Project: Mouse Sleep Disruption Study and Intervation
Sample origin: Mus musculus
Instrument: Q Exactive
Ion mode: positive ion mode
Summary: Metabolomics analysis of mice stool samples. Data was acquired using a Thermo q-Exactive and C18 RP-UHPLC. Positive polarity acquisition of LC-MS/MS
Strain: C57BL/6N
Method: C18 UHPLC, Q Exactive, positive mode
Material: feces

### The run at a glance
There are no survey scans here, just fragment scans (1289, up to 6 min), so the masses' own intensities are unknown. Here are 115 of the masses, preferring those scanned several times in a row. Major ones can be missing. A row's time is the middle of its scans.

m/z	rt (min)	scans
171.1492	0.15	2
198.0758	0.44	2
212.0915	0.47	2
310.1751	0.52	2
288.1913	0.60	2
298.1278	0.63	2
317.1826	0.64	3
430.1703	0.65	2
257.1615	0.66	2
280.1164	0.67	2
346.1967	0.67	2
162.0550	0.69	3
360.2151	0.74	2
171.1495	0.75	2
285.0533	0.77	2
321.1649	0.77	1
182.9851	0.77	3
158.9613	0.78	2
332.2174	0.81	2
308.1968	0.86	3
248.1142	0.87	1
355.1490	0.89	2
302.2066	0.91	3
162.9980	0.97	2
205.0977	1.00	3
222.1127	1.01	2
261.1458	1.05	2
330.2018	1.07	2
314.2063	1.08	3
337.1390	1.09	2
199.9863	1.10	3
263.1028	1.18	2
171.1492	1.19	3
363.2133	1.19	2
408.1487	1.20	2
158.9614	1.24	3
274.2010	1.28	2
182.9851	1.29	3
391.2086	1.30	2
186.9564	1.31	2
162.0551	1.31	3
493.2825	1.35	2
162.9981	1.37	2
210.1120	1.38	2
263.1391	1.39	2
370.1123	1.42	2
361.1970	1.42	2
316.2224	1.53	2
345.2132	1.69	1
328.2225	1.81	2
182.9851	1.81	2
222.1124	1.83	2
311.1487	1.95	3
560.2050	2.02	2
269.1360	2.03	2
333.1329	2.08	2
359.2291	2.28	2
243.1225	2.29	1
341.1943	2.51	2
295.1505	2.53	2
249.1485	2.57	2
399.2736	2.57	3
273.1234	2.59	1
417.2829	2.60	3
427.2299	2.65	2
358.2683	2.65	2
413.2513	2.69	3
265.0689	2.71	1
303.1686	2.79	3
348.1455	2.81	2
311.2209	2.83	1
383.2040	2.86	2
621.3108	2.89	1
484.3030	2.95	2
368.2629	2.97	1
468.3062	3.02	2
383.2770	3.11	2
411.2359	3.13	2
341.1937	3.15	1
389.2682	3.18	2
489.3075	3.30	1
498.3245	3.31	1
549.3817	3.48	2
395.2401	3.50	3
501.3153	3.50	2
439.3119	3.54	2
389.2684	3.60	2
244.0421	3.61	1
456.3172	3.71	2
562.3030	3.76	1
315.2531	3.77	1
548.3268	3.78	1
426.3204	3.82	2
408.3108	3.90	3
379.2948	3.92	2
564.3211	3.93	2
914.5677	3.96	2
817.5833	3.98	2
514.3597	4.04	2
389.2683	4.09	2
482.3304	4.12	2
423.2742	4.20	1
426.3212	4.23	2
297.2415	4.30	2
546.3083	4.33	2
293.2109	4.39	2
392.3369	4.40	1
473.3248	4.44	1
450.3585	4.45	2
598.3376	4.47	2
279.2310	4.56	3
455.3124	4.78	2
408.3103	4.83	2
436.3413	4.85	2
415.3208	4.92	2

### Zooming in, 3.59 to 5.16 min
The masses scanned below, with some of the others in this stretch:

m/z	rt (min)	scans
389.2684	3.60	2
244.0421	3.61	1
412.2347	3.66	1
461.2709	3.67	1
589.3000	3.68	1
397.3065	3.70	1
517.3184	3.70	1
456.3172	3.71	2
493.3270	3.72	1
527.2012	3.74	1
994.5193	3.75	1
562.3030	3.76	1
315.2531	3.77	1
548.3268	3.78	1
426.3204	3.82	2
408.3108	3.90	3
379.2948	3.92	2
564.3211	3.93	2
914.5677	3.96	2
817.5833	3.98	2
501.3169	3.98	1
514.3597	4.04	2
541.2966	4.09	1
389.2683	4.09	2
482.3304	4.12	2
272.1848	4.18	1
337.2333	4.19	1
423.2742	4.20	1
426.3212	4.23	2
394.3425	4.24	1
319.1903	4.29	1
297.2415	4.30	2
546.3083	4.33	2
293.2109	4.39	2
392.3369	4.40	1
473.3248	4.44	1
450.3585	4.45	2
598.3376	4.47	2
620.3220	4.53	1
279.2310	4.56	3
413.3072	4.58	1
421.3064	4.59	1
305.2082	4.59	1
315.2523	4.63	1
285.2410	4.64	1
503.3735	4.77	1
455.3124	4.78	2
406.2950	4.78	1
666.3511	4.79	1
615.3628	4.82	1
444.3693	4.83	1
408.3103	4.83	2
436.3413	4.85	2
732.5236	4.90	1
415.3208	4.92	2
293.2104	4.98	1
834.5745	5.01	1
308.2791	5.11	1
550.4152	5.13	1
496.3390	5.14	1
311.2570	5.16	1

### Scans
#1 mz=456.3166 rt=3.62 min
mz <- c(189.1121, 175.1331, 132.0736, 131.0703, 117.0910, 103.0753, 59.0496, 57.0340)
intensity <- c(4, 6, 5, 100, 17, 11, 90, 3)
Likely formula C21H42O9 ([M+NH4]+, ion C21H46NO9+). A better scan would help confirm this.
Structure candidates for C21H42O9 [M+NH4]+, most likely first: CC(O)COC(C)COC(C)COC(C)COC(C)COC(C)COC(C)C(=O)O (in silico) 0.13; CC(O)COC(C)COC(C)COC(C)COC(C)COC(C)COCCC(=O)O 0.04; not listed 0.83
Peak assignments: 189.1121 C9H17O4+; 175.1331 C9H19O3+; 131.0703 C6H11O3+; 117.0910 C6H13O2+; 103.0753 C5H11O2+; 59.0496 C3H7O+

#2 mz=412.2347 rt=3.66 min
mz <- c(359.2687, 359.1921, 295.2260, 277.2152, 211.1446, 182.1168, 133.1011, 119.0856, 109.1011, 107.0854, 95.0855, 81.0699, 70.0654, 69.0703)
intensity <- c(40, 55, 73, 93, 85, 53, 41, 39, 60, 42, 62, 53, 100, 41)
By mass alone: 133.1011 C10H13+, 119.0856 C9H11+, 109.1011 C8H13+, 107.0854 C8H11+, 95.0855 C7H11+, 81.0699 C6H9+, 70.0654 C4H8N+, 69.0703 C5H9+. Often a marker: 70.0654 (proline immonium); isomers are possible. No formula scored well. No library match.

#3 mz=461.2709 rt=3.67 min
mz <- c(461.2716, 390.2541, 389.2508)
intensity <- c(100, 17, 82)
Appears at about the same time as scan 1, and together they fit one molecule, C21H42O9, as [M+NH4]+ there and [M+Na]+ here. [M+Na]+ of C21H42O9; a weak lead is CCCCCCOCCOCCOCCOCCOCCOCCOCCC(=O)O or something close to it.
Structure candidates for C21H42O9 [M+Na]+, most likely first: CCCCCCOCCOCCOCCOCCOCCOCCOCCC(=O)O 0.38; CC(O)COC(C)COC(C)COC(C)COC(C)COC(C)COCCC(=O)O 0.17; CC(O)COC(C)COC(C)COC(C)COC(C)COC(C)COC(C)C(=O)O (in silico) 0.03; not listed 0.42

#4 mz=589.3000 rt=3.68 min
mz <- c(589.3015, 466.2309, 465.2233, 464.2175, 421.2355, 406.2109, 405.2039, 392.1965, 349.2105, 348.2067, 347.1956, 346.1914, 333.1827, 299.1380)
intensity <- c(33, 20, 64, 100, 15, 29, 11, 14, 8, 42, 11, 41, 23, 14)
Likely formula C33H40N4O6 ([M+H]+, ion C33H41N4O6+).
Structure candidates for C33H40N4O6 [M+H]+, most likely first: CC=C1C(=CC2=NC(=Cc3[nH]c(CC4NC(=O)C(CC)=C4C)c(C)c3CCC(=O)O)C(CCC(=O)O)=C2C)NC(=O)C1C (in silico) 0.10; not listed 0.90
Peak assignments: 589.3015 C33H41N4O6+ (precursor); 466.2309 C26H32N3O5+; 465.2233 C26H31N3O5+•; 464.2175 C26H30N3O5+; 406.2109 C24H28N3O3+; 392.1965 C23H26N3O3+; 348.2067 C22H26N3O+; 346.1914 C22H24N3O+; 299.1380 C17H19N2O3+

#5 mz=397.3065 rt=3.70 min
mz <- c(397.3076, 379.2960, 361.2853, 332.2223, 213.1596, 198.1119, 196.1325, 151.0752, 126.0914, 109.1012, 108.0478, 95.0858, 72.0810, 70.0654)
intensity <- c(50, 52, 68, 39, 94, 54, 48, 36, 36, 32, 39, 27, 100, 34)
Likely formula C22H40N2O4 ([M+H]+, ion C22H41N2O4+). A better scan would help confirm this.
Peak assignments: 397.3076 C22H41N2O4+ (precursor); 379.2960 C22H39N2O3+; 361.2853 C22H37N2O2+; 213.1596 C11H21N2O2+; 198.1119 C10H16NO3+; 196.1325 C11H18NO2+; 151.0752 C9H11O2+; 126.0914 C7H12NO+; 109.1012 C8H13+; 95.0858 C7H11+; 72.0810 C4H10N+; 70.0654 C4H8N+

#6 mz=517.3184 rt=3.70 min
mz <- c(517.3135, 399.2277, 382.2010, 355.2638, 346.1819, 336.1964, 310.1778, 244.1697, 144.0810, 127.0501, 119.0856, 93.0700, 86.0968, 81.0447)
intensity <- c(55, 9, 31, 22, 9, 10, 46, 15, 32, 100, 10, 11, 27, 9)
Losses from the precursor: C6H10O5 to 355.2638. By mass alone: 144.0810 C10H10N+, 119.0856 C9H11+, 93.0700 C7H9+, 86.0968 C5H12N+, 81.0447 C4H5N2+. Often a marker: 86.0968 (leucine or isoleucine immonium); isomers are possible. No formula scored well. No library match.

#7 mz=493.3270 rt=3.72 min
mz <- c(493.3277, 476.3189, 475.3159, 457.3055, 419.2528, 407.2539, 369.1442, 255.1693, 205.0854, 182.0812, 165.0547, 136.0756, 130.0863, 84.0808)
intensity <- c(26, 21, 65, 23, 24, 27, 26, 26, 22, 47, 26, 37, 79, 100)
Likely formula C27H44N2O6 ([M+H]+, ion C27H45N2O6+).
Peak assignments: 493.3277 C27H45N2O6+ (precursor); 475.3159 C27H43N2O5+; 457.3055 C27H41N2O4+; 419.2528 C23H35N2O5+; 407.2539 C22H35N2O5+; 255.1693 C13H23N2O3+; 205.0854 C12H13O3+; 182.0812 C9H12NO3+; 165.0547 C9H9O3+; 136.0756 C8H10NO+; 130.0863 C6H12NO2+; 84.0808 C5H10N+

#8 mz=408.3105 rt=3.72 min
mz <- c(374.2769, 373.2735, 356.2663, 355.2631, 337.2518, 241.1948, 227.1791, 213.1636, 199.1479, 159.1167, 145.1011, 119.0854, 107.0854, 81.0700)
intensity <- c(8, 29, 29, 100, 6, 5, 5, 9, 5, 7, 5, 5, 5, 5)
[M+NH4]+ of C24H38O4; a weak lead is 7alpha-hydroxy-3-oxo-5beta-cholan-24-oate, CC(CCC(=O)O)C1CCC2C3C(O)CC4CC(=O)CCC4(C)C3CCC12C or something close to it.
Peak assignments: 373.2735 C24H37O3+; 355.2631 C24H35O2+; 337.2518 C24H33O+; 213.1636 C16H21+; 199.1479 C15H19+; 159.1167 C12H15+; 145.1011 C11H13+; 119.0854 C9H11+; 107.0854 C8H11+; 81.0700 C6H9+

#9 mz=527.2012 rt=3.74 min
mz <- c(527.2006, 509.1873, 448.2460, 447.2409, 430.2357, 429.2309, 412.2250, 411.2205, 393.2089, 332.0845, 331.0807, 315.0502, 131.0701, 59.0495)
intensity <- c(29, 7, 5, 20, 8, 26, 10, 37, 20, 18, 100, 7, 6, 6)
By mass alone: 59.0495 C3H7O+. Ranked ion formulas (unconfirmed): C31H31N2O4S+ 0.09. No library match.

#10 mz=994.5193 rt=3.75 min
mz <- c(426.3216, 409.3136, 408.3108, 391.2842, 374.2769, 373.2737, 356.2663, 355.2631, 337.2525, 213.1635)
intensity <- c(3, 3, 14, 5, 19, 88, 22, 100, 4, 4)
Best ion formula, uncertain: C48H84NO16S2+. This ion alone may not settle the call.
Peak assignments: 408.3108 C24H42NO4+; 391.2842 C24H39O4+; 373.2737 C24H37O3+; 355.2631 C24H35O2+; 337.2525 C24H33O+

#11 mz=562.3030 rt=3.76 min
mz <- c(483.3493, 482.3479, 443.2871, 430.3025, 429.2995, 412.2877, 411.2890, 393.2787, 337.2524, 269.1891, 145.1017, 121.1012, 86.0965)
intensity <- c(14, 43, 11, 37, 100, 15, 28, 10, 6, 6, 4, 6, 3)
Best ion formula, uncertain: C27H48NO9S+.

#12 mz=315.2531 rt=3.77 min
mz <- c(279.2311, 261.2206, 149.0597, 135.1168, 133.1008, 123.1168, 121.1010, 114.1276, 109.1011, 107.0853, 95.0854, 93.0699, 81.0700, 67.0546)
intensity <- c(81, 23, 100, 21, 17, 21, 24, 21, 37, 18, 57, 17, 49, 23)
Ion formula C18H35O4+; adduct and structure open.
Peak assignments: 279.2311 C18H31O2+; 261.2206 C18H29O+; 135.1168 C10H15+; 133.1008 C10H13+; 123.1168 C9H15+; 121.1010 C9H13+; 109.1011 C8H13+; 107.0853 C8H11+; 95.0854 C7H11+; 93.0699 C7H9+; 81.0700 C6H9+; 67.0546 C5H7+

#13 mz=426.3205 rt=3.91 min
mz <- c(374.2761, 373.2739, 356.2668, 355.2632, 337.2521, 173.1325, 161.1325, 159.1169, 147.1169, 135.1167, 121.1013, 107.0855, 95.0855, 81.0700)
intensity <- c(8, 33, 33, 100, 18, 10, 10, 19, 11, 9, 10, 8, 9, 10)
Likely Muricholic acid, CC(CCC(=O)O)C1CCC2C3C(O)C(O)C4CC(O)CCC4(C)C3CCC12C (C24H40O5, [M+NH4]+).
Structure candidates for C24H40O5 [M+NH4]+, most likely first: Muricholic acid, CC(CCC(=O)O)C1CCC2C3C(O)C(O)C4CC(O)CCC4(C)C3CCC12C 0.72; CC(CCC(=O)O)C1CCC2C3C(O)CC4CC(O)CCC4(C)C3C(O)CC12C 0.05; not listed 0.23
Peak assignments: 373.2739 C24H37O3+; 355.2632 C24H35O2+; 337.2521 C24H33O+; 173.1325 C13H17+; 161.1325 C12H17+; 159.1169 C12H15+; 147.1169 C11H15+; 135.1167 C10H15+; 121.1013 C9H13+; 107.0855 C8H11+; 95.0855 C7H11+; 81.0700 C6H9+

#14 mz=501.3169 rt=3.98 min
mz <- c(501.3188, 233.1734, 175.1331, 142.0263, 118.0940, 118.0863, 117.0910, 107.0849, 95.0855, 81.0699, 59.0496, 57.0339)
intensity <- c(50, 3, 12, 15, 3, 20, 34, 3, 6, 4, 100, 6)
Best ion formula, uncertain: C30H45O6+. A better scan would help confirm this.
Peak assignments: 501.3188 C30H45O6+ (precursor); 175.1331 C9H19O3+; 142.0263 C6H6O4+•; 117.0910 C6H13O2+; 95.0855 C7H11+; 59.0496 C3H7O+; 57.0339 C3H5O+

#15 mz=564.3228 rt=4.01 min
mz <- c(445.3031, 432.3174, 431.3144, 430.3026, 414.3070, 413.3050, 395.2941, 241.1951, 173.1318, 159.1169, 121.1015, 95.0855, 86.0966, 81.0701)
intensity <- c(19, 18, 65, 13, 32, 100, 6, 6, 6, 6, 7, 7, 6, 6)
Likely formula C27H46O9S ([M+NH4]+, ion C27H50NO9S+).

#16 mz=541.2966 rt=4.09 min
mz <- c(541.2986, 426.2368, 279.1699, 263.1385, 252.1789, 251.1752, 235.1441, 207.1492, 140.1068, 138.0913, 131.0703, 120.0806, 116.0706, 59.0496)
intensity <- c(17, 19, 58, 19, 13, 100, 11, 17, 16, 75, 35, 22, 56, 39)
Likely formula C29H40N4O6 ([M+H]+, ion C29H41N4O6+).
Peak assignments: 541.2986 C29H41N4O6+ (precursor); 426.2368 C24H32N3O4+; 279.1699 C15H23N2O3+; 263.1385 C14H19N2O3+; 251.1752 C14H23N2O2+; 235.1441 C13H19N2O2+; 207.1492 C12H19N2O+; 140.1068 C8H14NO+; 138.0913 C8H12NO+; 131.0703 C6H11O3+; 120.0806 C8H10N+; 116.0706 C5H10NO2+; 59.0496 C3H7O+

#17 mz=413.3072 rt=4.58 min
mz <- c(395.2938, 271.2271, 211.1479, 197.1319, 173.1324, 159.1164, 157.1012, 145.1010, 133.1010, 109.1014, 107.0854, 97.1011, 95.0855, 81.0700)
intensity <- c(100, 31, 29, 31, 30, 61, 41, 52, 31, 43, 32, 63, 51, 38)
Ranked ion formulas (unconfirmed): C27H41O3+ 0.74. If C27H41O3+: fragment formulas: 395.2938 C27H39O2+, 271.2271 C16H31O3+, 211.1479 C16H19+, 197.1319 C15H17+, 173.1324 C13H17+, 159.1164 C12H15+, 157.1012 C12H13+, 145.1010 C11H13+, 133.1010 C10H13+, 109.1014 C8H13+, 107.0854 C8H11+, 97.1011 C7H13+, 95.0855 C7H11+, 81.0700 C6H9+. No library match.

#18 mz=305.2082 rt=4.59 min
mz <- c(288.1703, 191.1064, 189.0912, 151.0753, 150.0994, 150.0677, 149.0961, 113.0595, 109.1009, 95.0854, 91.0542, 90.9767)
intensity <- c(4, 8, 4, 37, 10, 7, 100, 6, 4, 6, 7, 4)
Likely formula C19H28O3 ([M+H]+, ion C19H29O3+).
Structure candidates for C19H28O3 [M+H]+, most likely first: Cc1cc(C)c2c(c1C)OC(C)(CCCC(C)C(=O)O)CC2 (in silico) 0.15; not listed 0.85
Peak assignments: 191.1064 C12H15O2+; 189.0912 C12H13O2+; 151.0753 C9H11O2+; 149.0961 C10H13O+; 113.0595 C6H9O2+; 95.0854 C7H11+; 91.0542 C7H7+

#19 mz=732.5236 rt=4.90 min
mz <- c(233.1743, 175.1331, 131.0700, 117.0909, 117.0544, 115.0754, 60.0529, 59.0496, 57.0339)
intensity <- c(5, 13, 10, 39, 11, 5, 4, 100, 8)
Best ion formula, uncertain: C37H75NNaO11+. This ion alone may not settle the call.
Peak assignments: 233.1743 C12H25O4+; 175.1331 C9H19O3+; 131.0700 C6H11O3+; 117.0909 C6H13O2+; 117.0544 C5H9O3+; 115.0754 C6H11O2+; 59.0496 C3H7O+; 57.0339 C3H5O+

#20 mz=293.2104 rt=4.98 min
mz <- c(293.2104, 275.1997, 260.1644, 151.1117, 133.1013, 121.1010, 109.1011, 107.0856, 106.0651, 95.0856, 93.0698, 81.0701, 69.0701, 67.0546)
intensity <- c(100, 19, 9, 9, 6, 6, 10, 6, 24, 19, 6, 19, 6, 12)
Ion formula C18H29O3+; adduct and structure open.
Structure candidates, most likely first: FA 18:4+1O, CCC=CCC1C(=O)C=CC1CCCCCCCC(=O)O as [M+H]+ 0.10; 12-[(Z)-1-hydroxyhex-3-enoxy]dodeca-9,11-dienoic acid, CCC=CCC(O)OC=CC=CCCCCCCCC(=O)O as [M+H-H2O]+ 0.04; not listed 0.86
Peak assignments: 293.2104 C18H29O3+ (precursor); 275.1997 C18H27O2+; 151.1117 C10H15O+; 133.1013 C10H13+; 121.1010 C9H13+; 109.1011 C8H13+; 107.0856 C8H11+; 95.0856 C7H11+; 93.0698 C7H9+; 81.0701 C6H9+; 69.0701 C5H9+; 67.0546 C5H7+

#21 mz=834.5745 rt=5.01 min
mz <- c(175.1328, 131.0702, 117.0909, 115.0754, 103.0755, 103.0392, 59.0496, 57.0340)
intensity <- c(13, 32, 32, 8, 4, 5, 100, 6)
By mass alone: 59.0496 C3H7O+, 57.0340 C3H5O+. No formula scored well. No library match.

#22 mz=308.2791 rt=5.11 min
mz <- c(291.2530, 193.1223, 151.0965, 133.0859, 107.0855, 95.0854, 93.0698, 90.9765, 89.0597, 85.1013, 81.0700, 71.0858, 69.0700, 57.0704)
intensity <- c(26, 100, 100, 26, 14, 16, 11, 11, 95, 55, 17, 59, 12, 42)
Likely formula C16H34O4 ([M+NH4]+, ion C16H38NO4+).
Structure candidates for C16H34O4 [M+NH4]+, most likely first: 2-[2-(2-decoxyethoxy)ethoxy]ethanol, CCCCCCCCCCOCCOCCOCCO 0.10; 2-[2-[2-(7-methylnonoxy)ethoxy]ethoxy]ethanol, CCC(C)CCCCCCOCCOCCOCCO 0.04; 2-[2-[2-(3-methylnonoxy)ethoxy]ethoxy]ethanol, CCCCCCC(C)CCOCCOCCOCCO 0.04; 2-[2-[2-(8-methylnonoxy)ethoxy]ethoxy]ethanol, CC(C)CCCCCCCOCCOCCOCCO 0.03; 2-[2-[2-(2-methylnonoxy)ethoxy]ethoxy]ethanol, CCCCCCCC(C)COCCOCCOCCO 0.03; not listed 0.76
Peak assignments: 291.2530 C16H35O4+; 151.0965 C6H15O4+; 107.0855 C8H11+; 95.0854 C7H11+; 93.0698 C7H9+; 85.1013 C6H13+; 81.0700 C6H9+; 71.0858 C5H11+; 69.0700 C5H9+; 57.0704 C4H9+

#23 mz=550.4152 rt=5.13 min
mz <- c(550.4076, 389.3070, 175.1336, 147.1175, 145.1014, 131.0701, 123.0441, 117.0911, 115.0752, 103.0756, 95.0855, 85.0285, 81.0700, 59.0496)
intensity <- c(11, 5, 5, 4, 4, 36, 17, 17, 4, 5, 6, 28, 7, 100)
By mass alone: 95.0855 C7H11+, 85.0285 C4H5O2+, 81.0700 C6H9+, 59.0496 C3H7O+. No formula scored well. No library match.

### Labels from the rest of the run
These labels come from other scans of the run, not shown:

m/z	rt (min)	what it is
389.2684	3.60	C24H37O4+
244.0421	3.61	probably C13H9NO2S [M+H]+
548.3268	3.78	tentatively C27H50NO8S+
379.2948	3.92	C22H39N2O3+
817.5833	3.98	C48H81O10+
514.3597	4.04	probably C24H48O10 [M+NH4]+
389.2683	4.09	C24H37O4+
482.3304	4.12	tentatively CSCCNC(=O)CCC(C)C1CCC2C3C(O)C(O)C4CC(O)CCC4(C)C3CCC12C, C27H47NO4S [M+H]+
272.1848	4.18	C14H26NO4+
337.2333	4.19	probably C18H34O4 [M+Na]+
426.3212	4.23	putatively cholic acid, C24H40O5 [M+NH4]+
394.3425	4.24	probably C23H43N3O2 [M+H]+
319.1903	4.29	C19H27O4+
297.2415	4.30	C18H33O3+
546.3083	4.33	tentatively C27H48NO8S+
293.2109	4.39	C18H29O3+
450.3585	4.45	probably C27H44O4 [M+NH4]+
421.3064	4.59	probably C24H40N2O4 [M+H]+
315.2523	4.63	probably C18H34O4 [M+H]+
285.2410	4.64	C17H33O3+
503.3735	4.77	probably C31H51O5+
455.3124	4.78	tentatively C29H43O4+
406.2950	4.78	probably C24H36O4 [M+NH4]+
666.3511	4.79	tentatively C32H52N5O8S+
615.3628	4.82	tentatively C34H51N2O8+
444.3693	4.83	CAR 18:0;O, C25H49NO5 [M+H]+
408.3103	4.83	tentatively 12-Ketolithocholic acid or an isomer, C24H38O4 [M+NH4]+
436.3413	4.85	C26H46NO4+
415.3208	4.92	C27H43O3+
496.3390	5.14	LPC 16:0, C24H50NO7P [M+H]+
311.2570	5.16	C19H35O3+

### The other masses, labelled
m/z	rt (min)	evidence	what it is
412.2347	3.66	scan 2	unknown
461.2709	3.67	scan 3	tentatively CCCCCCOCCOCCOCCOCCOCCOCCOCCC(=O)O or an isomer, C21H42O9 [M+Na]+, usually a lab contaminant
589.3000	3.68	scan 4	probably C33H40N4O6 [M+H]+
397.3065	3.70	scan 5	probably C22H40N2O4 [M+H]+
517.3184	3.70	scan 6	unknown
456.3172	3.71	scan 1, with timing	probably [M+NH4]+ of the molecule that gives 461.2709 (tentatively CCCCCCOCCOCCOCCOCCOCCOCCOCCC(=O)O or an isomer), usually a lab contaminant
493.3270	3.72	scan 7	probably C27H44N2O6 [M+H]+
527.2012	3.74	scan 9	unknown
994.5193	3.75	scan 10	tentatively C48H84NO16S2+
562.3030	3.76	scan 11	tentatively C27H48NO9S+
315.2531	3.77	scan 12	C18H35O4+
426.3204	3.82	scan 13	likely Muricholic acid, C24H40O5 [M+NH4]+
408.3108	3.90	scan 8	tentatively 7alpha-hydroxy-3-oxo-5beta-cholan-24-oate or an isomer, C24H38O4 [M+NH4]+
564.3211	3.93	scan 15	probably C27H46O9S [M+NH4]+
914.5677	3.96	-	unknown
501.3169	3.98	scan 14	tentatively C30H45O6+
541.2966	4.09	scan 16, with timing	probably C29H40N4O6 [M+H]+, though it may just be [M+2Na-H]+ of the molecule that gives 514.3597 (C24H48O10)
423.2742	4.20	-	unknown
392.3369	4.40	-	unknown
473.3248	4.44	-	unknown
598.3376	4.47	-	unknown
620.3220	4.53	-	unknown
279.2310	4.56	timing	probably [M+H-2H2O]+ of the molecule that gives 315.2523 (C18H34O4)
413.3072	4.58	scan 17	unknown
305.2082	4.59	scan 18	probably C19H28O3 [M+H]+
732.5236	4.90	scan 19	tentatively C37H75NNaO11+
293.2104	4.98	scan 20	C18H29O3+
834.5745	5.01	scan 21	unknown
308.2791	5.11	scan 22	probably C16H34O4 [M+NH4]+
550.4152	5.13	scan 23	unknown

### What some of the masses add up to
- At 3.67 min, 2 masses probably come from one molecule, tentatively CCCCCCOCCOCCOCCOCCOCCOCCOCCC(=O)O or an isomer (C21H42O9), usually a lab contaminant: 461.2709 [M+Na]+ and 456.3172 [M+NH4]+.
- At 4.63 min, 2 masses probably come from one molecule, C18H34O4: 315.2523 [M+H]+ and 279.2310 [M+H-2H2O]+.